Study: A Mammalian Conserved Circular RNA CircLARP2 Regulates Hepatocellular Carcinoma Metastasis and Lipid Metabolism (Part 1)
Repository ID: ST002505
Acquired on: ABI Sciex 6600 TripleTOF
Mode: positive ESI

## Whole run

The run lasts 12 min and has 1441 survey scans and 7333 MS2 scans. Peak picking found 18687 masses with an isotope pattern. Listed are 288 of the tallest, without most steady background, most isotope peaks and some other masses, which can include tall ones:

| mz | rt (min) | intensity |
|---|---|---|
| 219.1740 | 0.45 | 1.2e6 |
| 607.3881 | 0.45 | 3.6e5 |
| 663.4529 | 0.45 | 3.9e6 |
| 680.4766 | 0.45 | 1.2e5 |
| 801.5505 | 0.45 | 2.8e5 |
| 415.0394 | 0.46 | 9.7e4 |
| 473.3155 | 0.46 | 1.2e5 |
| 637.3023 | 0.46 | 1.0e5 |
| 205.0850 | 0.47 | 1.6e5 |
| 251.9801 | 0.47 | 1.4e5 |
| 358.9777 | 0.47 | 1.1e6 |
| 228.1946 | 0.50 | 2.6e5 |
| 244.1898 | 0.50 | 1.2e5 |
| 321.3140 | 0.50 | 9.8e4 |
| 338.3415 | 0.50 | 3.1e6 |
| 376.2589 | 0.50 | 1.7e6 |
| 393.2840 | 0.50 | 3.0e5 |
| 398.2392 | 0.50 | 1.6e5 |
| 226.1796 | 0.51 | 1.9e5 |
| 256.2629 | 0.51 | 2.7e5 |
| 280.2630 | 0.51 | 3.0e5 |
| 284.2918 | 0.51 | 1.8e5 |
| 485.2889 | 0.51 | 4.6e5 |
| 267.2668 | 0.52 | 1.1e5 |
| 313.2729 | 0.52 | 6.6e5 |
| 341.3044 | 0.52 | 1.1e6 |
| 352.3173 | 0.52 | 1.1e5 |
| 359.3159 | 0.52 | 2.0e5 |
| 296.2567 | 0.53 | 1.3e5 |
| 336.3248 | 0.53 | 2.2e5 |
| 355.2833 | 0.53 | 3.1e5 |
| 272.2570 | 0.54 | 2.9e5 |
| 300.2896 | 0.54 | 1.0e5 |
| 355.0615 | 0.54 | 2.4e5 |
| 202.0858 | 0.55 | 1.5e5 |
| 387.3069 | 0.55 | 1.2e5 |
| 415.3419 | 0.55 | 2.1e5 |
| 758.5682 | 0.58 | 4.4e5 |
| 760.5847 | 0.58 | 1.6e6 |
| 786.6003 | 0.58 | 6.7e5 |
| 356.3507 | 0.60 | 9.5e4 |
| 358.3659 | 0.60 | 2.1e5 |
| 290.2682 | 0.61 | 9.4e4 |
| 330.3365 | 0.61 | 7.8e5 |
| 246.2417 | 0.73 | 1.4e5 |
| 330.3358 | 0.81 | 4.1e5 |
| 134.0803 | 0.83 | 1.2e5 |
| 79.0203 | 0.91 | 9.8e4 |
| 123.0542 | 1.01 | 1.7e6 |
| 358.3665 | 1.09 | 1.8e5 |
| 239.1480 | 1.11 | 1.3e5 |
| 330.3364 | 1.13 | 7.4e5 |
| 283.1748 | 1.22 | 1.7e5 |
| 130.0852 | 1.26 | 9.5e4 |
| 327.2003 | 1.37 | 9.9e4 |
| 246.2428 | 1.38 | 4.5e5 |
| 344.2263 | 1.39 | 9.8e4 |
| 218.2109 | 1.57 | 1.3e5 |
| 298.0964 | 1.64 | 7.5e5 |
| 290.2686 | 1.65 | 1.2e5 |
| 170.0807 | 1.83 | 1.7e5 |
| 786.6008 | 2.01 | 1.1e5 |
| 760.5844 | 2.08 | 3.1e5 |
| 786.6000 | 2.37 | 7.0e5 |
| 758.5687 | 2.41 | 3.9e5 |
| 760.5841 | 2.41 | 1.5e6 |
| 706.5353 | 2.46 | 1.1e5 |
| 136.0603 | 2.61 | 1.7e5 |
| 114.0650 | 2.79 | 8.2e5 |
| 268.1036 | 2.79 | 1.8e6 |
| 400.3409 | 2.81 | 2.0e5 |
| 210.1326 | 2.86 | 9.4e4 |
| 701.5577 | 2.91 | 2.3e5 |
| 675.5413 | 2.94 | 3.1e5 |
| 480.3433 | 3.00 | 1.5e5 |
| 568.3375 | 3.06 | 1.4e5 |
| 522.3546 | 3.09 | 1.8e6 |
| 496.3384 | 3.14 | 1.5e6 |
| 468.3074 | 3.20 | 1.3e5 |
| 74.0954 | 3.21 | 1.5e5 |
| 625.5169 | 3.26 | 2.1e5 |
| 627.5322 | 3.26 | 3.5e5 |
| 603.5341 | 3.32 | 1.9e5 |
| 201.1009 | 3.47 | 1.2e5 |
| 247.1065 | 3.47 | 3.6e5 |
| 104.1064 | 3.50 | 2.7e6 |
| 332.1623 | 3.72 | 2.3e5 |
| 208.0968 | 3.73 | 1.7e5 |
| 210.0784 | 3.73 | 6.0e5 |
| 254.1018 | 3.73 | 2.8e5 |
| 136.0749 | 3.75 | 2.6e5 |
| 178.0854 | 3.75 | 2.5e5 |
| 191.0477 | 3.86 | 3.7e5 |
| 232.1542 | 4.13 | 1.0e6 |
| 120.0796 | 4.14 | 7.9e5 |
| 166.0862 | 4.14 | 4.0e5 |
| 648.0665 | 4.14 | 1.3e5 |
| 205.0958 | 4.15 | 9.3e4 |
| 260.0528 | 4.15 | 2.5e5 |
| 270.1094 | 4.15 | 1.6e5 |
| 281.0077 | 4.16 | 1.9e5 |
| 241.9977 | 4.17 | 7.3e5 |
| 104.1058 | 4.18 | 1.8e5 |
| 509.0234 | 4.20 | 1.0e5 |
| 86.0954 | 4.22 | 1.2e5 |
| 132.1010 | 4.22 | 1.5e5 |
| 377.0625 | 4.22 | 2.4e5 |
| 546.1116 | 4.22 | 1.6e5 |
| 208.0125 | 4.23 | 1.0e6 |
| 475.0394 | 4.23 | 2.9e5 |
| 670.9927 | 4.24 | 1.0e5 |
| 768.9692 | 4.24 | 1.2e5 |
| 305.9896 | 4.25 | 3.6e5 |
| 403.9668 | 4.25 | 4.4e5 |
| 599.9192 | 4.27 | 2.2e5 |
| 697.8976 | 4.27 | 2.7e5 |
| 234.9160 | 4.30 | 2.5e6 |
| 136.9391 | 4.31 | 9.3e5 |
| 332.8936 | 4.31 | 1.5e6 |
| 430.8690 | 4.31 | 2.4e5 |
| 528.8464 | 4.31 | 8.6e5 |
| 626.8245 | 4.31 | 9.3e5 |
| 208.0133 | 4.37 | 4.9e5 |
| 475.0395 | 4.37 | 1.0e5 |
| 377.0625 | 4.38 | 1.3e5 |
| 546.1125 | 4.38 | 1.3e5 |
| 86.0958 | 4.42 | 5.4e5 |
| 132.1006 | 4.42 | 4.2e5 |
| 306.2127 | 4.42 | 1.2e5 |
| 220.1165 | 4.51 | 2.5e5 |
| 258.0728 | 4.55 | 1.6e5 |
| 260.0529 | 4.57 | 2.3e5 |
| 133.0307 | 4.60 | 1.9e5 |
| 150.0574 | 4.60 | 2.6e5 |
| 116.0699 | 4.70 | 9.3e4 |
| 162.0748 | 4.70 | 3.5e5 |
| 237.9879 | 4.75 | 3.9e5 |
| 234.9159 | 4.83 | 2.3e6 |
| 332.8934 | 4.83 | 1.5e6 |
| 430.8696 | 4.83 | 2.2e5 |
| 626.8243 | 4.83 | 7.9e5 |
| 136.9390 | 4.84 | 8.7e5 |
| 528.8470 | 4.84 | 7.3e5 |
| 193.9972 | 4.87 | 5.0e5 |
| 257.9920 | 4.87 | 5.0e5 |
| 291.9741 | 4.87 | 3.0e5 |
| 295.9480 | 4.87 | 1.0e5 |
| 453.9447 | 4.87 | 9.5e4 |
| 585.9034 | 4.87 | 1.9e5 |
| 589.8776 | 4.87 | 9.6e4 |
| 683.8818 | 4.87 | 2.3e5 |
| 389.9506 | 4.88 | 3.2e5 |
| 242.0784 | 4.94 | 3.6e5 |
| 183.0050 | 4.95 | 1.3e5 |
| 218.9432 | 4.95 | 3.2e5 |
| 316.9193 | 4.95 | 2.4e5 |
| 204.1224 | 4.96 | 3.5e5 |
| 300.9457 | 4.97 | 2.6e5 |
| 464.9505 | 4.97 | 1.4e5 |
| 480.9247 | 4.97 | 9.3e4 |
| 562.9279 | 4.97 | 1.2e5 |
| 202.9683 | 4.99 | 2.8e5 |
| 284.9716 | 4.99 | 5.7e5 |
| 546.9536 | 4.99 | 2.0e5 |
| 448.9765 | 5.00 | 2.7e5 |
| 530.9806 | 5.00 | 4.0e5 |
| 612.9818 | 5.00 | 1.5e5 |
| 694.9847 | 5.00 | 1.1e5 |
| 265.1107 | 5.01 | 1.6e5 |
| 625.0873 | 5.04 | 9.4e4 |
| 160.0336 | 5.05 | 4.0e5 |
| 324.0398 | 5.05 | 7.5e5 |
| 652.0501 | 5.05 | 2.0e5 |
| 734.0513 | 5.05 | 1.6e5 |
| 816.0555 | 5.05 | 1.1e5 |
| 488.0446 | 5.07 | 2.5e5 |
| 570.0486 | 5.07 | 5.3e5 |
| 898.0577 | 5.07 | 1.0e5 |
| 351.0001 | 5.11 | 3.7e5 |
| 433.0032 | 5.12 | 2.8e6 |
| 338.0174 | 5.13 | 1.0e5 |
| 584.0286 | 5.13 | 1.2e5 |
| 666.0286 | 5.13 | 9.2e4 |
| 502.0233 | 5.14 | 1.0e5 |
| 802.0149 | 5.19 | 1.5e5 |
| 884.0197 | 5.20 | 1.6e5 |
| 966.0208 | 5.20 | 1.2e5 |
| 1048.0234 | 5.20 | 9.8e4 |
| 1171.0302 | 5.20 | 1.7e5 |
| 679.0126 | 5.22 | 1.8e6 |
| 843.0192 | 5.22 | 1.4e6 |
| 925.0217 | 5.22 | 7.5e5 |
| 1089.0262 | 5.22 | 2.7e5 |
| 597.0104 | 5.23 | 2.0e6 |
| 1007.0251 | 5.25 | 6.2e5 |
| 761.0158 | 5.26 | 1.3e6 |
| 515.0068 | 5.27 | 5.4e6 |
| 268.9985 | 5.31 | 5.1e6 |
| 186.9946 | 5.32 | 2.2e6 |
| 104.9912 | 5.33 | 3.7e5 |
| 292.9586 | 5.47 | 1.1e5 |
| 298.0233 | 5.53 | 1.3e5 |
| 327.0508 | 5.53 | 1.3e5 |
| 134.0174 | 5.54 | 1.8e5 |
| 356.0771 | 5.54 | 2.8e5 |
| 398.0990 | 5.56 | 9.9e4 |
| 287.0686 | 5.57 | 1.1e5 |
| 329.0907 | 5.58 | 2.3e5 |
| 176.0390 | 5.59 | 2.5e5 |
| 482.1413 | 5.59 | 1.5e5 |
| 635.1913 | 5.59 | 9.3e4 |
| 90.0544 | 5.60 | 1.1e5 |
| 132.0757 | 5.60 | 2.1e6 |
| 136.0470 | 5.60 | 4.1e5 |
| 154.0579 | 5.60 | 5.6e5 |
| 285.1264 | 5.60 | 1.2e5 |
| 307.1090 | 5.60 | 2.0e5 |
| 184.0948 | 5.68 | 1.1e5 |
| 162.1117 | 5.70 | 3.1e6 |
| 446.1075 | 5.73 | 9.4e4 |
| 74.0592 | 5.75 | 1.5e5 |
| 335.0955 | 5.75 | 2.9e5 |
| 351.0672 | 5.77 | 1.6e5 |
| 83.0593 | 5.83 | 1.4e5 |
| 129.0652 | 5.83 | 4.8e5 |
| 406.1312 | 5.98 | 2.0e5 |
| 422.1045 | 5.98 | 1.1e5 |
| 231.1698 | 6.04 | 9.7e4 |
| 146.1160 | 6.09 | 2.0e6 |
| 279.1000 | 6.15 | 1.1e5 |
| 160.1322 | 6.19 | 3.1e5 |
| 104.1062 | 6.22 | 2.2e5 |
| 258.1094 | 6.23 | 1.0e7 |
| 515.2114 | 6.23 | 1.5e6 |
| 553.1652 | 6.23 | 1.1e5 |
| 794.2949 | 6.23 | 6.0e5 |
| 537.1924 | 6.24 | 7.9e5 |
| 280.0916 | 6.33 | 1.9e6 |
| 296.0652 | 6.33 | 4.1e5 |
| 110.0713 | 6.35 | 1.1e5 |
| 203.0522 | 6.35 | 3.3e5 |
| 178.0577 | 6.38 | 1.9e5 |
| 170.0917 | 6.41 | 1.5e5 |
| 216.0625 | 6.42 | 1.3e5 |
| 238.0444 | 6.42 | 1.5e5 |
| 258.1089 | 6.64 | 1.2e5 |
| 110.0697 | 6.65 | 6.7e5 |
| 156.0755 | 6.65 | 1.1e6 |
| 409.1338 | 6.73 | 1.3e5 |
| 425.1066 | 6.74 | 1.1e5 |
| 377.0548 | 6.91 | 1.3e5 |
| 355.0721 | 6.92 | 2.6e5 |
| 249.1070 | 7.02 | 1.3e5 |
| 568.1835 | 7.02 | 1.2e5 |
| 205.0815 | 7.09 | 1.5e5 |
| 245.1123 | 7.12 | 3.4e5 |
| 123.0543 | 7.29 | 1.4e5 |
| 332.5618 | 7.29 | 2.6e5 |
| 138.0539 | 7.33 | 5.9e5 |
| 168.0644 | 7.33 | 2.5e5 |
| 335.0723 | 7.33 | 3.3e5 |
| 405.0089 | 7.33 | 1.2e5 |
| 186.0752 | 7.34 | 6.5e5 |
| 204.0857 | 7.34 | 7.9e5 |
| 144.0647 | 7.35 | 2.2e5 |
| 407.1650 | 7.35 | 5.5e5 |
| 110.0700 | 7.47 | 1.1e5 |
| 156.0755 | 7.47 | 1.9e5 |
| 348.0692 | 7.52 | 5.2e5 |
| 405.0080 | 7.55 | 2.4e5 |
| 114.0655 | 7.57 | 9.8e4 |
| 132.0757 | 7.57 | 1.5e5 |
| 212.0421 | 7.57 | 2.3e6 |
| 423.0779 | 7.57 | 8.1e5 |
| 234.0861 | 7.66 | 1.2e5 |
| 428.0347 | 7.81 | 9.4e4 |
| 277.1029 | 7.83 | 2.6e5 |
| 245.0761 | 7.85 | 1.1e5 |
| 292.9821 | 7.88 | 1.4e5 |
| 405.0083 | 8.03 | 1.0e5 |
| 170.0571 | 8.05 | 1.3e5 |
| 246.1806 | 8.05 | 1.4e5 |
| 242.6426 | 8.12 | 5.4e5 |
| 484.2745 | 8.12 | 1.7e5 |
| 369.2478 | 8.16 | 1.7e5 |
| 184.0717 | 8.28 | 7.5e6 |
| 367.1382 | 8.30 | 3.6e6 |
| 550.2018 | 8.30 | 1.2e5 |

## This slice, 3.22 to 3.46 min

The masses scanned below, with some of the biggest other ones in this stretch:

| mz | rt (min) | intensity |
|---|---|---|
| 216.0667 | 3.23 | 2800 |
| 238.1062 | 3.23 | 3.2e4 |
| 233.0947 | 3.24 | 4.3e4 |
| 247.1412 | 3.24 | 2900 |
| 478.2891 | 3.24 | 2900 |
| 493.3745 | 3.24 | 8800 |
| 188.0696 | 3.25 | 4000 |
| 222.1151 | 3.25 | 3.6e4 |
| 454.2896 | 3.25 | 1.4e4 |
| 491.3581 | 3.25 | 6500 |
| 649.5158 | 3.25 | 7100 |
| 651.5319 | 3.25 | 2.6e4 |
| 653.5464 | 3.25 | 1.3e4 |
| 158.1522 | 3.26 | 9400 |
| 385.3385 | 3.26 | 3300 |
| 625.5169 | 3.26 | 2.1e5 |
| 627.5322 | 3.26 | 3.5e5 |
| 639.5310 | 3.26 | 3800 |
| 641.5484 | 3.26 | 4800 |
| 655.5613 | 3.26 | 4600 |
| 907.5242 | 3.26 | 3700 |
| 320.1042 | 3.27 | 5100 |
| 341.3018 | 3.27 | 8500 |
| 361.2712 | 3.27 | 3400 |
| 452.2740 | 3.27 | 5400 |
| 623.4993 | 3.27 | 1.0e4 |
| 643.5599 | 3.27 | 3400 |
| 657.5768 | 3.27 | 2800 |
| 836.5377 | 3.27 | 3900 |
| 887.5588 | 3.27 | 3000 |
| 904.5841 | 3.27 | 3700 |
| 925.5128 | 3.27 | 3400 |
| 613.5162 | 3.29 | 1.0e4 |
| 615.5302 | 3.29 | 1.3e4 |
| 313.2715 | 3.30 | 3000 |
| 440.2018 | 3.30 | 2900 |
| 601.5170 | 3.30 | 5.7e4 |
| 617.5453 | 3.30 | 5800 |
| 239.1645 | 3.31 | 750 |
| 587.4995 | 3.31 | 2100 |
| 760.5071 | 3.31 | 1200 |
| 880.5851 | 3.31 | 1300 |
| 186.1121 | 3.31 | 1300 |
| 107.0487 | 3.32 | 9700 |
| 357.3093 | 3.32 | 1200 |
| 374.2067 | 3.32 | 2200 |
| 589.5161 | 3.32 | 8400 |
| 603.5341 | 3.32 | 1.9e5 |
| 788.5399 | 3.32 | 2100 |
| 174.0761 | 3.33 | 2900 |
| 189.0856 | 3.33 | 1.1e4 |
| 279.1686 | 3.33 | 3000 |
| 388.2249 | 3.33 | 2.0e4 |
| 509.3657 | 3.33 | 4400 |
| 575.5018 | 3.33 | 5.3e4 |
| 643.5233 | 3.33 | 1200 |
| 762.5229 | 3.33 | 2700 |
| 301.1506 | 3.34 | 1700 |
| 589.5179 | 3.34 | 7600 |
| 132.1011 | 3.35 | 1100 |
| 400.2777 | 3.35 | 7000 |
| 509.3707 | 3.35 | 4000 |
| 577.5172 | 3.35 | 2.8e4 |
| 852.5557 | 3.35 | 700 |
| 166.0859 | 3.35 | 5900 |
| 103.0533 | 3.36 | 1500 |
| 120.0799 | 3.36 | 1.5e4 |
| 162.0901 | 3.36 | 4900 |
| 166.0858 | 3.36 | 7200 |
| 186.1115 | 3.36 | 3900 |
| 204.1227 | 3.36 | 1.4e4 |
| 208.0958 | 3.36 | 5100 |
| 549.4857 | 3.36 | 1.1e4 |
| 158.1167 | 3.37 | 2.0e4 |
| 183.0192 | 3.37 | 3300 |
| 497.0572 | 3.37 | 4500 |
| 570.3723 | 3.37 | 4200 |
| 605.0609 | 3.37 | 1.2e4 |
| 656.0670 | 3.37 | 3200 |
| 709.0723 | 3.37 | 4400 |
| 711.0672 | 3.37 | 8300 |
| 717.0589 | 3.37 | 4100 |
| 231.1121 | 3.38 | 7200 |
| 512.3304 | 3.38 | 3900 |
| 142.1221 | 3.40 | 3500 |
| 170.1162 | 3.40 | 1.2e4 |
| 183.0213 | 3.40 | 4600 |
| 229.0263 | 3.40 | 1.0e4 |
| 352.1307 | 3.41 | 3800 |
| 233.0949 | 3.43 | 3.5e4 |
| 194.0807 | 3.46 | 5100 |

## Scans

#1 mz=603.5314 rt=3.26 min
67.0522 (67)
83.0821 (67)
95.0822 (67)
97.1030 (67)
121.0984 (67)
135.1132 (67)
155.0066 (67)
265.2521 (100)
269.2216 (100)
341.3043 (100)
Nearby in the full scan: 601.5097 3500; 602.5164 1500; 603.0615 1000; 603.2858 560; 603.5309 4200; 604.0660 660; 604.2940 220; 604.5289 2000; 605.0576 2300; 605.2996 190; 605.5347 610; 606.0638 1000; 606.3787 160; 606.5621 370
Ion formula probably C39H71O4+.

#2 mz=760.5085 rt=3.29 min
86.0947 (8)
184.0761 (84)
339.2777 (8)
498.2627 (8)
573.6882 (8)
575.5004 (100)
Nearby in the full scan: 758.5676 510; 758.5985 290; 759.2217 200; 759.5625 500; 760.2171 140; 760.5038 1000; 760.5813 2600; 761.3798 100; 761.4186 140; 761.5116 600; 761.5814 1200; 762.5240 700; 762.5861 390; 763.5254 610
Lipid PS 34:2 (C40H74NO10P, [M+H]+); chains and positions are not fixed.
Peak formulas, by exact mass: 184.0761 C12H10NO+; 575.5004 C37H67O4+

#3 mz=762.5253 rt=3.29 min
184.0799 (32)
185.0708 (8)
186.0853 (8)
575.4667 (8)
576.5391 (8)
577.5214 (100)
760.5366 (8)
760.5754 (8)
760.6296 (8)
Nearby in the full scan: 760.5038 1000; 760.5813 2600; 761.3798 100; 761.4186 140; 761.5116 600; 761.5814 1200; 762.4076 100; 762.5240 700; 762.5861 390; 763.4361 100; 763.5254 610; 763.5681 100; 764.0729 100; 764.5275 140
Fragments are those of a phosphatidylserine. Mass fits PS 34:1, C40H76NO10P, as [M+H]+. Sum composition; the individual chains are not resolved.
Peak formulas, by exact mass: 184.0799 C5H14NO6+; 575.4667 C36H63O5+; 577.5214 C37H69O4+

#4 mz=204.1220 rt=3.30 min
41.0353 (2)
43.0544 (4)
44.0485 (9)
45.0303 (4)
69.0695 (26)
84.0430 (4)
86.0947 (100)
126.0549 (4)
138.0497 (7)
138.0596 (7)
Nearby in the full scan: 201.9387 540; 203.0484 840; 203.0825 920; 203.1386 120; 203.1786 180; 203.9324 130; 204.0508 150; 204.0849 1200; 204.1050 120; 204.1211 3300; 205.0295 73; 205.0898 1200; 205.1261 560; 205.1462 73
Ion formula C9H18NO4+; adduct and structure open. This scan alone may not settle the call. Some main peaks are unassigned, so the spectrum may be mixed.

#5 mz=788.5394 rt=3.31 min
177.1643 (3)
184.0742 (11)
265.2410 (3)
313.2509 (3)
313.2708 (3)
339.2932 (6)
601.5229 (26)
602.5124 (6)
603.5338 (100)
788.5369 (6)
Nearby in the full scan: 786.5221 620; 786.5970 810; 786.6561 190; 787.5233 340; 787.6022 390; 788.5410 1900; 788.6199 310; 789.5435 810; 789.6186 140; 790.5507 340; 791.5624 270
phosphatidylserine; PS 36:2; C42H78NO10P; [M+H]+.
Peak formulas, by exact mass: 601.5229 C39H69O4+; 602.5124 C38H68NO4+; 603.5338 C39H71O4+; 788.5369 C42H79NO10P+ precursor

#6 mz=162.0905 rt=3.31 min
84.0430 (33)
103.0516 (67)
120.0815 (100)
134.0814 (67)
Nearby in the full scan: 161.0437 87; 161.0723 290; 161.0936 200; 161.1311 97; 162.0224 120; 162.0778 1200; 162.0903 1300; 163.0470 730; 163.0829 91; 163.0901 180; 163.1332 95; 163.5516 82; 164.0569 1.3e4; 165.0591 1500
Ion formula probably C10H12NO+. The spectrum may be mixed.
Peak formulas, by exact mass: 84.0430 C4H6NO+ loss of C6H6; 120.0815 C8H10N+ loss of C2H2O

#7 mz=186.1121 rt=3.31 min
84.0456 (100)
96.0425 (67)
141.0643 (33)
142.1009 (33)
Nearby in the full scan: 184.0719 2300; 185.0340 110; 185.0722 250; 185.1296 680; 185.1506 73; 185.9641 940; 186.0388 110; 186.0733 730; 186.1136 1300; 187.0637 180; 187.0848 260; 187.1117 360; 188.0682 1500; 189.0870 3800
Ion formula probably C9H16NO3+. Some main peaks are unassigned, so the spectrum may be mixed. The spectrum may be mixed.

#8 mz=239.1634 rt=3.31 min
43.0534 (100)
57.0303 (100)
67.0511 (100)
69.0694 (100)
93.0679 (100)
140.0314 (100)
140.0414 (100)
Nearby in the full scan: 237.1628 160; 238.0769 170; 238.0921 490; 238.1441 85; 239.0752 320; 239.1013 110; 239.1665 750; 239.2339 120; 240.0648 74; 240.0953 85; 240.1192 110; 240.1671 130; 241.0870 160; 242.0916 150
Ion formula probably C14H23O3+. Some main peaks are unassigned, so the spectrum may be mixed.

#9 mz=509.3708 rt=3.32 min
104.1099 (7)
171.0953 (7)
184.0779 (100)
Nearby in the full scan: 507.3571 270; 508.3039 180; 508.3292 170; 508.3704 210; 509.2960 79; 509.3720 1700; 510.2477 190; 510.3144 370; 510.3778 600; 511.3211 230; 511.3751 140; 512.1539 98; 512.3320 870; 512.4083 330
Ion formula probably C25H54N2O6P+. This scan alone may not settle the call. Some main peaks are unassigned, so the spectrum may be mixed.

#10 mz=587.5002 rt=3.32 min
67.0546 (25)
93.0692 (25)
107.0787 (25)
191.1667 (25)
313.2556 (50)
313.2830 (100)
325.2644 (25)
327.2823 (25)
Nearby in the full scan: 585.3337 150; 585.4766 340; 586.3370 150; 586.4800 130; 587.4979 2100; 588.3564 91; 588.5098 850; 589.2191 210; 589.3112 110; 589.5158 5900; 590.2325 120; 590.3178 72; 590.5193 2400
Ion formula probably C38H67O4+. This scan alone may not settle the call.

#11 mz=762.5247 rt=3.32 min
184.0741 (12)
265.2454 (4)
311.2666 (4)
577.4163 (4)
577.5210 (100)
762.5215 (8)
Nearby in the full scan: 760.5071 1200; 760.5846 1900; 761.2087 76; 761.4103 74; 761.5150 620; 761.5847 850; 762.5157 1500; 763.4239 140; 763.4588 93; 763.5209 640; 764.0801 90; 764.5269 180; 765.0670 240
Level 3: PS 34:1 | C40H76NO10P | [M+H]+.
Peak formulas, by exact mass: 577.5210 C37H69O4+; 762.5215 C40H77NO10P+ precursor

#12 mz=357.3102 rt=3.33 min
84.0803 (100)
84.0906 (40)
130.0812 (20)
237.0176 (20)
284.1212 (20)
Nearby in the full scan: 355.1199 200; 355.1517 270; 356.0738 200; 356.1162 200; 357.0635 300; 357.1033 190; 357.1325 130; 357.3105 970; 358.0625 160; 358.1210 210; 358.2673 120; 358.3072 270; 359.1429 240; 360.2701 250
Likely Lys-C14:0, CCCCCCCCCCCCCC(=O)NC(CCCCN)C(=O)O or a close isomer (C20H40N2O3, [M+H]+). Class: Carboxylic acids and derivatives.
Peak formulas, by exact mass: 84.0803 C5H10N+

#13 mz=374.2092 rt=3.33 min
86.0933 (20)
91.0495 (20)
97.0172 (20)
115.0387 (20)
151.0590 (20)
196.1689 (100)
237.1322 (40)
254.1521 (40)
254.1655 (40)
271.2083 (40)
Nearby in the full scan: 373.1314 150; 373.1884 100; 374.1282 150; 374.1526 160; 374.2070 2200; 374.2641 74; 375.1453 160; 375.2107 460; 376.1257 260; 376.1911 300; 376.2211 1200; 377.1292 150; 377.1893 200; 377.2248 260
By mass alone: 115.0387 C5H7O3+. Ranked ion formulas (unconfirmed): C17H32N3O4S+, score 0.13. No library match.

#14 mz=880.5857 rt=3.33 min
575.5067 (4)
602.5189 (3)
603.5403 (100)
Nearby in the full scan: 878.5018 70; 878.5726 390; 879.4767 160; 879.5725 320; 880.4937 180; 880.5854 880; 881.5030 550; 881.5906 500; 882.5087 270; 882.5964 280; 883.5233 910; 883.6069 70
Ion formula probably C45H87NO13P+. This scan alone may not settle the call.
Peak formulas, by exact mass: 575.5067 C37H67O4+

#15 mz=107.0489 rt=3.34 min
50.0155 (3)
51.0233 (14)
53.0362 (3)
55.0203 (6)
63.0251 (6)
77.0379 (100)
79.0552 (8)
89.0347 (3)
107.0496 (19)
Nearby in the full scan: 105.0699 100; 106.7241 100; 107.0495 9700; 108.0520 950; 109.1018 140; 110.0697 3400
Ion formula C7H7O+; adduct and structure open. Possibly formed in the source.
Peak formulas, by exact mass: 51.0233 C4H3+ loss of C3H4O; 77.0379 C6H5+ loss of CH2O; 79.0552 C6H7+ loss of CO; 107.0496 C7H7O+ precursor

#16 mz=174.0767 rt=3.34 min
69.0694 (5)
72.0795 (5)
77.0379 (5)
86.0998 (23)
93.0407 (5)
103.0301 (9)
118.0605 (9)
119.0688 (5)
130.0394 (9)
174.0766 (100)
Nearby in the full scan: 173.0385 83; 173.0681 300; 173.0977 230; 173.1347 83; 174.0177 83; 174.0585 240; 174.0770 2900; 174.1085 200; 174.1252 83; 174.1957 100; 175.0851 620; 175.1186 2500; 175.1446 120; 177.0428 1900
By mass alone: 72.0795 C4H10N+, 69.0694 C5H9+. No confident formula. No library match.

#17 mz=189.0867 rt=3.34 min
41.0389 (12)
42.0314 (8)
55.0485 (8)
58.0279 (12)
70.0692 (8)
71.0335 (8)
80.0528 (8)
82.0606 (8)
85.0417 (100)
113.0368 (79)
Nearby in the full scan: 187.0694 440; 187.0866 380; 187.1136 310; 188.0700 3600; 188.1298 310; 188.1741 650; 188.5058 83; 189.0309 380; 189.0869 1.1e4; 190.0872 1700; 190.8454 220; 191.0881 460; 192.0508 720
Ion formula probably C7H13N2O4+. Some main peaks are unassigned, so the spectrum may be mixed.

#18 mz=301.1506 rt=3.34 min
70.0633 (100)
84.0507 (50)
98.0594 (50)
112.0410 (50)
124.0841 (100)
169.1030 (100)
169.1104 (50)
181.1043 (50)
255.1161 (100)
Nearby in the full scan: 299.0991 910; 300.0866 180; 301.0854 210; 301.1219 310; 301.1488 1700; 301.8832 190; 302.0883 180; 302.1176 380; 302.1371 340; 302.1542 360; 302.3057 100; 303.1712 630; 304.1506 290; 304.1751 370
Ion formula C15H22N2NaO3+; adduct and structure open. This ion alone may not settle the call.

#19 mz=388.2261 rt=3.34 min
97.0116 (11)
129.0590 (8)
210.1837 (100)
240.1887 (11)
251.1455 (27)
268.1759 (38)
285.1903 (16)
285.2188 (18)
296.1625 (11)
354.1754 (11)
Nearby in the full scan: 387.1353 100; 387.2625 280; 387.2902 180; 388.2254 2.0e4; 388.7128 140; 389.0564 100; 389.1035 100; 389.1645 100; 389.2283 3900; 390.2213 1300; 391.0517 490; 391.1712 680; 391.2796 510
Ranked ion formulas (unconfirmed): C18H34N3O4S+, score 0.58. Top candidate: [M+H]+ of C18H33N3O4S. If C18H34N3O4S+: assigned ions: 285.2188 C15H29N2O3+, 285.1903 C16H29O2S+, 251.1455 C15H23OS+, 210.1837 C13H24NO+, 97.0116 C5H5S+. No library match.

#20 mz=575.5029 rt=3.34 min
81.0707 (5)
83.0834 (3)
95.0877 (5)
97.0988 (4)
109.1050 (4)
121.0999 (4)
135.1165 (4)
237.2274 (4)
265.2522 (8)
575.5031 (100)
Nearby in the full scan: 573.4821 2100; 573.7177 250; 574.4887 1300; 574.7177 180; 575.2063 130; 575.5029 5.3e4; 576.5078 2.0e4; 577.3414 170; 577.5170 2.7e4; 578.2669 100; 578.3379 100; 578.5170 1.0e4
Ion formula probably C37H67O4+. This spectrum alone may not be enough to confirm it.

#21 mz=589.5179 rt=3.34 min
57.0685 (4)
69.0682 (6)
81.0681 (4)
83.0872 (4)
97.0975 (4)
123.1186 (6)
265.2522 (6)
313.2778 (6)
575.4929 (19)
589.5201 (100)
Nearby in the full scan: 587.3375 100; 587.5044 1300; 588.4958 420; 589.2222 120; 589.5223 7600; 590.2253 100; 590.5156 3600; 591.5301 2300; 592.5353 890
Ion formula probably C38H69O4+. This spectrum alone may not be enough to confirm it.

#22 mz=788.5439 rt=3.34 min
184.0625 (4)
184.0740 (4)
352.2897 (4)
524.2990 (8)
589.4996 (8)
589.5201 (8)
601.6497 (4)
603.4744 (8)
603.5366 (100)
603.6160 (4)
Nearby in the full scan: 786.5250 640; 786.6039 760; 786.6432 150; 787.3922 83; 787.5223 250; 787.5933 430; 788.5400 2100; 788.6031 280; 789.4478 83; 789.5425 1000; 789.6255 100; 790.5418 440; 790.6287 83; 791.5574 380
[M+H]+ of PS 36:2, C42H78NO10P (rule-based lipid annotation).
Peak formulas, by exact mass: 524.2990 C24H47NO9P+; 589.5201 C38H69O4+; 603.5366 C39H71O4+

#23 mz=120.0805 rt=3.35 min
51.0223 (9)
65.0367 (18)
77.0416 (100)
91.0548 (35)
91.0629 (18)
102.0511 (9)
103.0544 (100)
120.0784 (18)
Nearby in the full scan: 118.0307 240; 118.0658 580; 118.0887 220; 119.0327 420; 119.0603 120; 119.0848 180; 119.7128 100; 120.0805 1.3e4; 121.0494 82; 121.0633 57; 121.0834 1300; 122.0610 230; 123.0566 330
Ion formula C8H10N+; adduct and structure open. This scan alone may not settle the call.
Peak formulas, by exact mass: 51.0223 C4H3+ loss of C4H7N; 91.0548 C7H7+ loss of CH3N; 103.0544 C8H7+ loss of NH3

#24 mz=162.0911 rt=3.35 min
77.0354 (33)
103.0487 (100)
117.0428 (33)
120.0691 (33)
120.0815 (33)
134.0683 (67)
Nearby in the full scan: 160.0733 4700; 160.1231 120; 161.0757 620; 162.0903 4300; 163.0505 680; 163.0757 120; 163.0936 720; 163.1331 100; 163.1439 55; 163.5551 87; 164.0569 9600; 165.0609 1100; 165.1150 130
Ion formula C10H12NO+; adduct and structure open. Some main peaks are unassigned, so the spectrum may be mixed.

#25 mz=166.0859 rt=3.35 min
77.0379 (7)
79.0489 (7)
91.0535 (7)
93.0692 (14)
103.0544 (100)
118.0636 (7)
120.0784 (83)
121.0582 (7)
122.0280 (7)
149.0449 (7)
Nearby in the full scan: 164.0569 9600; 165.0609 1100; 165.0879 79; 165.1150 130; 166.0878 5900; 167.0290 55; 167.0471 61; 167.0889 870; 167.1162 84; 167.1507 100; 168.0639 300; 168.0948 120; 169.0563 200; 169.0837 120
Ion formula C9H12NO2+; adduct and structure open. Class: Carboxylic acids and derivatives.
Peak formulas, by exact mass: 77.0379 C6H5+ loss of C3H7NO2; 91.0535 C7H7+ loss of C2H5NO2; 93.0692 C7H9+ loss of C2H3NO2; 103.0544 C8H7+ loss of CH5NO2; 118.0636 C8H8N+ loss of CH4O2

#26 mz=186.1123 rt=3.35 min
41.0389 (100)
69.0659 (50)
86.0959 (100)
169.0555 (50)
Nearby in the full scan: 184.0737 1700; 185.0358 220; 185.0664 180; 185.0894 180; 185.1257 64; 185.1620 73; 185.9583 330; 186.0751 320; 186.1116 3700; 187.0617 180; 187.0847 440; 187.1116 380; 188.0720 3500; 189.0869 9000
Ion formula C9H16NO3+; adduct and structure open. Class: Carboxylic acids and derivatives.
Peak formulas, by exact mass: 41.0389 C3H5+; 86.0959 C5H12N+

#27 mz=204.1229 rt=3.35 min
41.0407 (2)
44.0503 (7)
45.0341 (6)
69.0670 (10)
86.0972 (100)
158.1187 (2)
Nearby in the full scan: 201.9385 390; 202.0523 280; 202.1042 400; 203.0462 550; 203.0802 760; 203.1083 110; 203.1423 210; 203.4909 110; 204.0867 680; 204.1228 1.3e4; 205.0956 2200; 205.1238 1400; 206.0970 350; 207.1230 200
Ion formula C9H18NO4+; adduct and structure open. Class: Carboxylic acids and derivatives.
Peak formulas, by exact mass: 44.0503 C2H6N+; 45.0341 C2H5O+; 86.0972 C5H12N+

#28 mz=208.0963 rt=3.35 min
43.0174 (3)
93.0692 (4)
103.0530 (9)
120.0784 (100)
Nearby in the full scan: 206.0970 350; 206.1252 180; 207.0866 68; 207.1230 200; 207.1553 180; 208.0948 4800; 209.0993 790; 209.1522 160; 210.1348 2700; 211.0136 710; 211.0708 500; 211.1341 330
Ion formula C11H14NO3+; adduct and structure open.

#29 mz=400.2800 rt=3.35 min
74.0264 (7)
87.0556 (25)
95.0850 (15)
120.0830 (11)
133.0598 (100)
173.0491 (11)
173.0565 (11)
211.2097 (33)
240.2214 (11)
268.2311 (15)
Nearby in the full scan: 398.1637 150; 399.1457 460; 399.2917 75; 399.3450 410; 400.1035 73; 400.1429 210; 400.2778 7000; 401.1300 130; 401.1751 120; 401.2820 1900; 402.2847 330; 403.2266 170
Tentatively CCCCCCCCCCCCCC(=O)NCC(=O)NC(CC(N)=O)C(=O)O or a related isomer (C20H37N3O5, [M+H]+). Class: Carboxylic acids and derivatives.
Peak formulas, by exact mass: 87.0556 C3H7N2O+; 95.0850 C7H11+; 133.0598 C4H9N2O3+; 173.0565 C6H9N2O4+

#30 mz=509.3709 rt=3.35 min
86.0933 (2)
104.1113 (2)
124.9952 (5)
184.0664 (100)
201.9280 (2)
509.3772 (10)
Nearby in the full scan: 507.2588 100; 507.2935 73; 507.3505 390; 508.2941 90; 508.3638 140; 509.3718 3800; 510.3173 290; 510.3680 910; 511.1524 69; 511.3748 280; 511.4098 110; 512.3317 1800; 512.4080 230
Ion formula probably C25H54N2O6P+. This scan alone may not settle the call.

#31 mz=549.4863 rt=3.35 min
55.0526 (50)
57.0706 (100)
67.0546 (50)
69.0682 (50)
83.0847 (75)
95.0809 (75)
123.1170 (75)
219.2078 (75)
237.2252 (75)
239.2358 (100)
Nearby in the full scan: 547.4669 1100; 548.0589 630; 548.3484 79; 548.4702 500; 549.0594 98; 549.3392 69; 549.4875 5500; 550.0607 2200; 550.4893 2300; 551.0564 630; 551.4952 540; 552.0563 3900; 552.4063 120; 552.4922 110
Ion C35H65O4+, likely [M+H-H2O]+ of C35H66O5; structure open.

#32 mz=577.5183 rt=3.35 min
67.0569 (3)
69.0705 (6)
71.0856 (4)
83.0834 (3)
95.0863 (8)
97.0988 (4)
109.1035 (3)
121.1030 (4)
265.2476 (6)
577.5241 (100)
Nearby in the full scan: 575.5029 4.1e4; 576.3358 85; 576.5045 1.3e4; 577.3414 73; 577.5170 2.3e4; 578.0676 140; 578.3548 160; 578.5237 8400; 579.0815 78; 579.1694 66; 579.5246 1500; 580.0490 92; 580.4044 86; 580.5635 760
Ion formula probably C37H69O4+.

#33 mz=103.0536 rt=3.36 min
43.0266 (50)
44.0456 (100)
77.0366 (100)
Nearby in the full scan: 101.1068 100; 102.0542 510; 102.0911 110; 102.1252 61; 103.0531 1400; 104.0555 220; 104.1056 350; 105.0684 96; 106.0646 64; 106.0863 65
Ion formula probably C8H7+. Possibly formed in the source. Some main peaks are unassigned, so the spectrum may be mixed.

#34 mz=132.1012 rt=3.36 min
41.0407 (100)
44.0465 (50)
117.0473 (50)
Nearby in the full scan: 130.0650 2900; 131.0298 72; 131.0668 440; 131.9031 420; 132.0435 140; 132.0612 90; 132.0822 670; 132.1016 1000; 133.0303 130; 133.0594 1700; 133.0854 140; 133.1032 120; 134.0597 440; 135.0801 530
Ion formula probably C6H14NO2+. Some main peaks are unassigned, so the spectrum may be mixed. The spectrum may be mixed.

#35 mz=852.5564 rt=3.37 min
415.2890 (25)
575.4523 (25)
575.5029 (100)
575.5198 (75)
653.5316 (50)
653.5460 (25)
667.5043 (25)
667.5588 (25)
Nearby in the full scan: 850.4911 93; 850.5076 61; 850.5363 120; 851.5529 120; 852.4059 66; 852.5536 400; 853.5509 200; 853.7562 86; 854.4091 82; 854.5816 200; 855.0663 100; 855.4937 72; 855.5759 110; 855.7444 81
Ion formula probably C43H83NO13P+.
Peak formulas, by exact mass: 575.4523 C32H63O8+; 575.5029 C37H67O4+; 653.5460 C36H78O7P+; 667.5588 C37H80O7P+

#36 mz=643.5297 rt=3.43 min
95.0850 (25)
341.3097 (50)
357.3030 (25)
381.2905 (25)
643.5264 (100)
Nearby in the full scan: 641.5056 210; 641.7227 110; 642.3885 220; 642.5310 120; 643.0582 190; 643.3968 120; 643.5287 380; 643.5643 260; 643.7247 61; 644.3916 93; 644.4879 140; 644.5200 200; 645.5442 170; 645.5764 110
Ion formula probably C41H71O5+. This ion alone may not settle the call. The spectrum may be mixed.

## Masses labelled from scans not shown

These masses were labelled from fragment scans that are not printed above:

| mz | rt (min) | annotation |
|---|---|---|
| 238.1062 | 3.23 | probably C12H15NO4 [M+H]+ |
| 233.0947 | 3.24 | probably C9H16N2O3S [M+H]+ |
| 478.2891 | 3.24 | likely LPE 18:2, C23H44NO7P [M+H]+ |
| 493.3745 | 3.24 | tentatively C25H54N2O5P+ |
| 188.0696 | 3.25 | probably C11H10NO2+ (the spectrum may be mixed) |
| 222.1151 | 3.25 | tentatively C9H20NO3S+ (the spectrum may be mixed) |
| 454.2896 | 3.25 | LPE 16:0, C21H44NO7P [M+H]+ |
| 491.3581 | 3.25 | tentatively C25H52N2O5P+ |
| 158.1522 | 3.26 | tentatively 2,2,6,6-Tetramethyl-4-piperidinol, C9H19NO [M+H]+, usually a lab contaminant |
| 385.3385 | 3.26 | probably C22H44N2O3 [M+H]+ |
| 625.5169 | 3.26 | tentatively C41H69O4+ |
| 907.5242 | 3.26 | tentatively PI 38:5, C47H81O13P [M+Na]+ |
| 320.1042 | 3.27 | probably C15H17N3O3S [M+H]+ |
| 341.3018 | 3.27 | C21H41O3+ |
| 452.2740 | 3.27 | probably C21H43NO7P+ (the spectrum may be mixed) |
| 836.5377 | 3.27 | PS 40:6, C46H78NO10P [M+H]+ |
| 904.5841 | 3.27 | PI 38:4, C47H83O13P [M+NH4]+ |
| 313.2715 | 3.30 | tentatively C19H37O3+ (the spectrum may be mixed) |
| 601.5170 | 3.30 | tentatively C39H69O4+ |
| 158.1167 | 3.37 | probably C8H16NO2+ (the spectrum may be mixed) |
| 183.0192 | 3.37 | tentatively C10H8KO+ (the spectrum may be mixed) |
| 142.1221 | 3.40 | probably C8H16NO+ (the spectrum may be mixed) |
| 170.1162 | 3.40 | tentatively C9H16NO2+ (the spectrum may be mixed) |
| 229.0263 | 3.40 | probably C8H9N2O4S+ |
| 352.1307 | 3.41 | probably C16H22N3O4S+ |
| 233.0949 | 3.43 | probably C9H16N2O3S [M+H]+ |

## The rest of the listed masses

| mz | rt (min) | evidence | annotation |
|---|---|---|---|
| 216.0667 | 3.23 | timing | probably [M+H-NH3]+ of the molecule that gives 233.0947 (C9H16N2O3S) |
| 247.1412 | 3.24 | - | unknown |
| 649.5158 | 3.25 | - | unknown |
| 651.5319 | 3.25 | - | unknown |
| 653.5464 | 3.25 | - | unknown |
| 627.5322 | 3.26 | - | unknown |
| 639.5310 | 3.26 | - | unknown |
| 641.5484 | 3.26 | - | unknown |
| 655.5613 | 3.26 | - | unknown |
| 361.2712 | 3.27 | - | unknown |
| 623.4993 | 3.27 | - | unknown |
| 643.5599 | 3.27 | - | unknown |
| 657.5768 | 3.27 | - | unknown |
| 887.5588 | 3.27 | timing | probably [M+H]+ of the molecule that gives 904.5841 (PI 38:4) |
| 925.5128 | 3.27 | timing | probably [M+K]+ of the molecule that gives 904.5841 (PI 38:4) |
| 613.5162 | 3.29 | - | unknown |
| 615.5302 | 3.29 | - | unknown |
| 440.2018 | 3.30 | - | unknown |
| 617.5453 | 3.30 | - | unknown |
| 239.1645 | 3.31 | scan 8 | tentatively C14H23O3+ (the spectrum may be mixed) |
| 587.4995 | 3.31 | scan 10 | tentatively C38H67O4+ |
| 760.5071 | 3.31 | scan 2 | PS 34:2, C40H74NO10P [M+H]+ |
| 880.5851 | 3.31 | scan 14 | tentatively C45H87NO13P+ |
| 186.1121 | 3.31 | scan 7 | tentatively C9H16NO3+ (the spectrum may be mixed) |
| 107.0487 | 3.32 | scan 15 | C7H7O+ |
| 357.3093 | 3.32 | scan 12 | likely Lys-C14:0 or an isomer, C20H40N2O3 [M+H]+ |
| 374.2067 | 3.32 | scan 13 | unknown |
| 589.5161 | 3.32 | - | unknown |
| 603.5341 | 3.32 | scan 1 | tentatively C39H71O4+ |
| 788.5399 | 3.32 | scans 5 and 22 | PS 36:2, C42H78NO10P [M+H]+ |
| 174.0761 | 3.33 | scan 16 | unknown |
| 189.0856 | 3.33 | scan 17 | tentatively C7H13N2O4+ (the spectrum may be mixed) |
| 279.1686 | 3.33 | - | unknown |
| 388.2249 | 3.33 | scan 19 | unknown |
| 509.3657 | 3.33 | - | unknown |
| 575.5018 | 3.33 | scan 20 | tentatively C37H67O4+ |
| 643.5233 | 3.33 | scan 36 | tentatively C41H71O5+ (the spectrum may be mixed) |
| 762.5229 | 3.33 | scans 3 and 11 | PS 34:1, C40H76NO10P [M+H]+ |
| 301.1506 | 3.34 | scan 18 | probably C15H22N2NaO3+ |
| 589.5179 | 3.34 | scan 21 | tentatively C38H69O4+ |
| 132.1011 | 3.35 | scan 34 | tentatively C6H14NO2+ (the spectrum may be mixed) |
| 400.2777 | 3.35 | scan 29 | tentatively CCCCCCCCCCCCCC(=O)NCC(=O)NC(CC(N)=O)C(=O)O or an isomer, C20H37N3O5 [M+H]+ |
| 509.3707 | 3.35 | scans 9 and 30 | tentatively C25H54N2O6P+ (the spectrum may be mixed) |
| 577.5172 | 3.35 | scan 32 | tentatively C37H69O4+ |
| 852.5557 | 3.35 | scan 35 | tentatively C43H83NO13P+ |
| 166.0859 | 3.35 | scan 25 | C9H12NO2+ |
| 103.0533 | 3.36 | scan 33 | tentatively C8H7+ (the spectrum may be mixed) |
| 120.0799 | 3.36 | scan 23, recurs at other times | probably C8H10N+ (perhaps background, or a peak's tail) |
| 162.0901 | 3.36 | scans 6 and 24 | tentatively C10H12NO+ (the spectrum may be mixed) |
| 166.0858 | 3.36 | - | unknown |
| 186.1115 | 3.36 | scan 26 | C9H16NO3+ |
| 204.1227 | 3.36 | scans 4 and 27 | probably C9H18NO4+ (the spectrum may be mixed) |
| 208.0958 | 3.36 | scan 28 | probably C11H14NO3+ |
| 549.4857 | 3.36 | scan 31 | probably C35H66O5 [M+H-H2O]+ |
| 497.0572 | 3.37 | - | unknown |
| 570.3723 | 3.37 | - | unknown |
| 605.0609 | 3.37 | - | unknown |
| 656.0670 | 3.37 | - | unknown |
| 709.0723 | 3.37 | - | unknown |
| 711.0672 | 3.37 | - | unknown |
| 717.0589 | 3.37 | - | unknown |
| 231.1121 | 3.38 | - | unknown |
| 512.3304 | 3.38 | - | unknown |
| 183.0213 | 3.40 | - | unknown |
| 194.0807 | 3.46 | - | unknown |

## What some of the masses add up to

- At 3.24 min, 2 masses probably come from one molecule, C9H16N2O3S: 233.0947 [M+H]+ and 216.0667 [M+H-NH3]+.
- At 3.27 min, 3 masses probably come from one molecule, PI 38:4 (C47H83O13P): 904.5841 [M+NH4]+, 887.5588 [M+H]+ and 925.5128 [M+K]+.